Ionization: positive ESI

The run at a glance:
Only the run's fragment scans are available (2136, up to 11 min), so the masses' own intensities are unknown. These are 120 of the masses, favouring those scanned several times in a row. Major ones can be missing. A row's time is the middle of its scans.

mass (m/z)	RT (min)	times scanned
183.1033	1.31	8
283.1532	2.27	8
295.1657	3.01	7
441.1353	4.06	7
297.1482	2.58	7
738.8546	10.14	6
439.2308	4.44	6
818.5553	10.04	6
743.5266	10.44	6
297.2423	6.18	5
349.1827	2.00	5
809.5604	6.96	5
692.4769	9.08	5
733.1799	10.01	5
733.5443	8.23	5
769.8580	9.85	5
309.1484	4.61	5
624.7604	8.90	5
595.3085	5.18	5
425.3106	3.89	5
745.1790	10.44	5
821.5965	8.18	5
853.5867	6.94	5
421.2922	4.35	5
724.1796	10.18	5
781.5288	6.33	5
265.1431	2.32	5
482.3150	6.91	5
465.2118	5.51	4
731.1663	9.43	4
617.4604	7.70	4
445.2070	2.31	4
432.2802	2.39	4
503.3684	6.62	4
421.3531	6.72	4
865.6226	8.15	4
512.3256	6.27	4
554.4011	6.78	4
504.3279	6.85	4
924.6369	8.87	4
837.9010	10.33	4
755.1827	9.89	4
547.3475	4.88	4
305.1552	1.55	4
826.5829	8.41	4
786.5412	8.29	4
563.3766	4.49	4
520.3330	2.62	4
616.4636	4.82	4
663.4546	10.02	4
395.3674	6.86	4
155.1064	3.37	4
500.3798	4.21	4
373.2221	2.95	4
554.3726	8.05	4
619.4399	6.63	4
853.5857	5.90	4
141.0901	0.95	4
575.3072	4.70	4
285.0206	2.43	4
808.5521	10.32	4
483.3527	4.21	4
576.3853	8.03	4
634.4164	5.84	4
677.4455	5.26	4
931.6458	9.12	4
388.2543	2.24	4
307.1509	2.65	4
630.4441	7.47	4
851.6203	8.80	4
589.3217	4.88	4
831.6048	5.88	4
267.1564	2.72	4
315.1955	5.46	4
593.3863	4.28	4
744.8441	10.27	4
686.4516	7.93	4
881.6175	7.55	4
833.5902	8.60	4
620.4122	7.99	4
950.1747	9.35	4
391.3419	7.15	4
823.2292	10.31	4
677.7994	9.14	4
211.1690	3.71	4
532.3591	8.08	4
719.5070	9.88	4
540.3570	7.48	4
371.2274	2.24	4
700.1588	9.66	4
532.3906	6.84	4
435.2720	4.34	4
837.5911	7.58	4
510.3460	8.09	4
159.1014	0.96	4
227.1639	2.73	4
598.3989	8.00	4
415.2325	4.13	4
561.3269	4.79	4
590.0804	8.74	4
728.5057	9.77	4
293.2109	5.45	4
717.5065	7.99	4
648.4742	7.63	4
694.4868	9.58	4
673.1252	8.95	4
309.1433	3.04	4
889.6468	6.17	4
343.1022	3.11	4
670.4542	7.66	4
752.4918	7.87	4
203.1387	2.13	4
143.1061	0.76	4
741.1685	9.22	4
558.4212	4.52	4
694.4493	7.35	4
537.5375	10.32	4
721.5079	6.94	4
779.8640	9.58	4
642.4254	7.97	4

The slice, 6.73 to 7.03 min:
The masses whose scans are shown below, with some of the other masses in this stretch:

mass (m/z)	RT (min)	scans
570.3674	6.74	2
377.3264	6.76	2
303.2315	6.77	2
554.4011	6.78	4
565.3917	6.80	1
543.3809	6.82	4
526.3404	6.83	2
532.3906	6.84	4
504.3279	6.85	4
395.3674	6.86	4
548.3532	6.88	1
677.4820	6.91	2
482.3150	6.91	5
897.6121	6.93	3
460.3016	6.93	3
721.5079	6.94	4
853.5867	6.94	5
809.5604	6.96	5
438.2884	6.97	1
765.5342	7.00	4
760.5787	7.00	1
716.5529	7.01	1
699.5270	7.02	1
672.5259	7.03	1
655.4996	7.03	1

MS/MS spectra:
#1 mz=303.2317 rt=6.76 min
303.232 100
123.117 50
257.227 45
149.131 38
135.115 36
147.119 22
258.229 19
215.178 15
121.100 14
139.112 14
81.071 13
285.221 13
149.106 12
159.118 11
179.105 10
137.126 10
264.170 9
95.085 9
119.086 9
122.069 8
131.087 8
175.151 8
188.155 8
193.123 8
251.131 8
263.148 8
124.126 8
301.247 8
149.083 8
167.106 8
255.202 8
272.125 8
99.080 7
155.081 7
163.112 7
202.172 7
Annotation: Ion formula C20H31O2+; adduct and structure open.

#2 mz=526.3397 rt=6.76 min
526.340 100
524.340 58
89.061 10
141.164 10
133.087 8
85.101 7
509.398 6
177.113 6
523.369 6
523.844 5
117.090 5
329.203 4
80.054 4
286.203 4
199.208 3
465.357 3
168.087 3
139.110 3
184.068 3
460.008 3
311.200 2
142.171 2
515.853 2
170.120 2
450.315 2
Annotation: Small ions: 141.164 C10H21+, 85.101 C6H13+. No formula scored well. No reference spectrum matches.

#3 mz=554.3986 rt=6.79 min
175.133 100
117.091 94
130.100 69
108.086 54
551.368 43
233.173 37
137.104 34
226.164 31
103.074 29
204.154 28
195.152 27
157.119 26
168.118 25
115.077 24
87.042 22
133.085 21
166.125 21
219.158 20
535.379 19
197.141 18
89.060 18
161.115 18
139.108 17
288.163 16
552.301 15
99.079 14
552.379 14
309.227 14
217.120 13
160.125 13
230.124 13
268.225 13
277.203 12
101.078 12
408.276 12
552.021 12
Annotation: Small ions: 117.091 C6H13O2+. No formula scored well. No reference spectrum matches.

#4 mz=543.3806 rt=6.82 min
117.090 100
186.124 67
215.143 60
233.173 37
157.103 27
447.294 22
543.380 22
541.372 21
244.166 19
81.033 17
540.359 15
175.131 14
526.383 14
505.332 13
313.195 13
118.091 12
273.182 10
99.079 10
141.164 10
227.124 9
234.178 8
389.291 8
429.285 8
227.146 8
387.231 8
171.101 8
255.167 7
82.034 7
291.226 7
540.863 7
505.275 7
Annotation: Small ions: 171.101 C9H15O3+, 141.164 C10H21+, 81.033 C5H5O+. No formula scored well. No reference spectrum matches.

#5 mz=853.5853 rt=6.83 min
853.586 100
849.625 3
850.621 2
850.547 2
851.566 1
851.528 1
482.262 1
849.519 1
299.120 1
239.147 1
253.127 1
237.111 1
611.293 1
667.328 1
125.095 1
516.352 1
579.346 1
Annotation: Ion formula probably C42H86NaO15+. Another ion of the same compound would help confirm this.

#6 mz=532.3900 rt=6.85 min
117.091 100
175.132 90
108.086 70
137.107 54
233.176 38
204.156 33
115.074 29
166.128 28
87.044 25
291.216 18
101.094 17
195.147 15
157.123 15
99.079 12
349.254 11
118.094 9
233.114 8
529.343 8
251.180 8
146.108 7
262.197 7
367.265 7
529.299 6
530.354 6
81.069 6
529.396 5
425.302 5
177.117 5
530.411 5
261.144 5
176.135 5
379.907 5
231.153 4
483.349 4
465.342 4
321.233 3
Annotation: Small ions: 137.107 C8H13N2+, 117.091 C6H13O2+, 87.044 C4H7O2+, 81.069 C6H9+. No formula scored well. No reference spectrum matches.

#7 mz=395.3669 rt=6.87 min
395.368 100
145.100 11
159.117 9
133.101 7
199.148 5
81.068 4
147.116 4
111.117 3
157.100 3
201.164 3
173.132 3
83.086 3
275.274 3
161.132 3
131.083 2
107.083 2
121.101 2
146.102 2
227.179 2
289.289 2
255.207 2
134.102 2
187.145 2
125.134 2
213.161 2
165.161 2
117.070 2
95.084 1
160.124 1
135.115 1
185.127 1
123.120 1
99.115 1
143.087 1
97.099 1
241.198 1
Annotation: Ion formula probably C29H47+. Estimated probability 0.88.
Possible structures (probability): 0.19 Ikshusterol, CCC(CCC(C)C1CCC2C3C(O)C=C4CC(O)CCC4(C)C3CCC12C)C(C)C as [M+H-2H2O]+; 0.04 Stigmast-4-ene-3,6-diol, CCC(CCC(C)C1CCC2C3CC(O)C4=CC(O)CCC4(C)C3CCC12C)C(C)C as [M+H-2H2O]+; 0.04 CCC(CCC(C)C1CCC2C3C=CC4=CC=CCC4(C)C3CCC12C)C(C)C as [M+H]+; 0.73 none of these
Peak assignments: 83.086 C6H11+; 95.084 C7H11+; 111.117 C8H15+; 117.070 C9H9+; 121.101 C9H13+; 133.101 C10H13+; 145.100 C11H13+; 147.116 C11H15+; 157.100 C12H13+; 159.117 C12H15+; 160.124 C12H16+•; 161.132 C12H17+; 173.132 C13H17+; 199.148 C15H19+; 201.164 C15H21+; 227.179 C17H23+; 289.289 C21H37+; 395.368 C29H47+ (precursor)

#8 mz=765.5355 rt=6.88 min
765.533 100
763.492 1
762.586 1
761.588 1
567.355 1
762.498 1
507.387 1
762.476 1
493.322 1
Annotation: Ion formula probably C38H78NaO13+. Another ion of the same compound would help confirm this.

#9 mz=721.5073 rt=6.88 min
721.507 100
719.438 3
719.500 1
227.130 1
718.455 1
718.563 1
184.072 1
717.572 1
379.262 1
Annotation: Ion formula probably C36H74NaO12+. Another ion of the same compound would help confirm this.

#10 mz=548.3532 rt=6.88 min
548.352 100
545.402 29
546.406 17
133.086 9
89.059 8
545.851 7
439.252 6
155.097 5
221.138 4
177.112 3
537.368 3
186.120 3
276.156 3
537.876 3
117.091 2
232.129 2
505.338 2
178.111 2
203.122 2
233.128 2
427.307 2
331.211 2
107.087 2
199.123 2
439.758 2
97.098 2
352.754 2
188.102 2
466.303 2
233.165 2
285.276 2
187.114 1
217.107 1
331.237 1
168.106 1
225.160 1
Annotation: Small ions: 133.086 C6H13O3+, 117.091 C6H13O2+, 89.059 C4H9O2+. Commonly read as 133.086 (polyethylene glycol unit), 89.059 (polyethylene glycol unit), though other structures fit. No formula scored well. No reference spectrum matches.

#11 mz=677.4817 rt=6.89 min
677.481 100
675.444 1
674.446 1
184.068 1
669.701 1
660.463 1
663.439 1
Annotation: Ion formula C34H70NaO11+; adduct and structure open. Another ion of the same compound would help confirm this.

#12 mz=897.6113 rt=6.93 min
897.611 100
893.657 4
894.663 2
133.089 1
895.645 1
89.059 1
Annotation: Ion formula probably C44H90NaO16+. Another ion of the same compound would help confirm this.

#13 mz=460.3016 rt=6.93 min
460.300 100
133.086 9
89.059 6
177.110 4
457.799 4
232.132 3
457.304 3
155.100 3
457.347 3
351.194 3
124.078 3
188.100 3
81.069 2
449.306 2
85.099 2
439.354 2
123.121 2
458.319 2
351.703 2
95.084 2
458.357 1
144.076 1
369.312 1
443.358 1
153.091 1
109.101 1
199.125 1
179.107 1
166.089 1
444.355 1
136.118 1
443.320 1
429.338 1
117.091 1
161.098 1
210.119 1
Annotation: Small ions: 153.091 C9H13O2+, 144.076 C5H10N3O2+, 133.086 C6H13O3+, 117.091 C6H13O2+, 109.101 C8H13+, 89.059 C4H9O2+. Commonly read as 133.086 (polyethylene glycol unit), 89.059 (polyethylene glycol unit), though other structures fit. No formula scored well. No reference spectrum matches.

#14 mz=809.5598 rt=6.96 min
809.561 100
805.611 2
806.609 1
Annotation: Ion formula probably C40H82NaO14+. Another ion of the same compound would help confirm this.

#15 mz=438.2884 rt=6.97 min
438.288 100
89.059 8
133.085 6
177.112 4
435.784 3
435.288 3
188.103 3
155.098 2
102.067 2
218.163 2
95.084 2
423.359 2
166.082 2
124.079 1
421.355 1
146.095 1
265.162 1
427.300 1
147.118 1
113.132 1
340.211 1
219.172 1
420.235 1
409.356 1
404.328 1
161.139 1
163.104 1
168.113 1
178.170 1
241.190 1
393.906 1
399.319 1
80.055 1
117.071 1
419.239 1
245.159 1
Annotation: Small ions: 168.113 C8H14N3O+, 161.139 C6H17N4O+, 113.132 C8H17+, 89.059 C4H9O2+. Commonly read as 89.059 (polyethylene glycol unit), though other structures fit. No formula scored well. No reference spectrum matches.

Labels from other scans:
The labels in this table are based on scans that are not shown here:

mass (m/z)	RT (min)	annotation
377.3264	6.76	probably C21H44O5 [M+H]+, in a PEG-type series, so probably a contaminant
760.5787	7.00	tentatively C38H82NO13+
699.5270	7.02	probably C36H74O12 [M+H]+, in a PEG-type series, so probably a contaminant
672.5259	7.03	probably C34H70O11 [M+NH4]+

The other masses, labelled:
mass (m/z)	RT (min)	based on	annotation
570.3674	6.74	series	probably an ethoxylated polymer, one of a series with steps of C2H4O
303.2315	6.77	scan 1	probably C20H31O2+
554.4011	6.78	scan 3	unknown
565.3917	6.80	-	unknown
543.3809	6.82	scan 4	unknown
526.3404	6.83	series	probably an ethoxylated polymer, one of a series with steps of C2H4O
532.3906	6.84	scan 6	unknown
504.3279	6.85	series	probably an ethoxylated polymer, one of a series with steps of C2H4O
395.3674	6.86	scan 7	tentatively C29H47+
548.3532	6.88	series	probably an ethoxylated polymer, one of a series with steps of C2H4O
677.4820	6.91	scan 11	probably C34H70NaO11+
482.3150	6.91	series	probably an ethoxylated polymer, one of a series with steps of C2H4O
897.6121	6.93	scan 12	tentatively C44H90NaO16+
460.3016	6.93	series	probably an ethoxylated polymer, one of a series with steps of C2H4O
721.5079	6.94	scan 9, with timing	probably [M+Na]+ of the molecule that gives 699.5270 (C36H74O12), in a PEG-type series, so probably a contaminant
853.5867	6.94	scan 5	tentatively C42H86NaO15+
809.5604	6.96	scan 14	tentatively C40H82NaO14+
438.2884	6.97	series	probably an ethoxylated polymer, one of a series with steps of C2H4O
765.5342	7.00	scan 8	tentatively C38H78NaO13+
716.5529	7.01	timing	probably [M+NH4]+ of the molecule that gives 699.5270 (C36H74O12), in a PEG-type series, so probably a contaminant
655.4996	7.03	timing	probably [M+H]+ of the molecule that gives 672.5259 (C34H70O11)

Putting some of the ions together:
- At 7.02 min, 3 masses probably come from one molecule, C36H74O12, in a PEG-type series, so probably a contaminant: 699.5270 [M+H]+, 721.5079 [M+Na]+ and 716.5529 [M+NH4]+.
- At 7.03 min, 2 masses probably come from one molecule, C34H70O11: 672.5259 [M+NH4]+ and 655.4996 [M+H]+.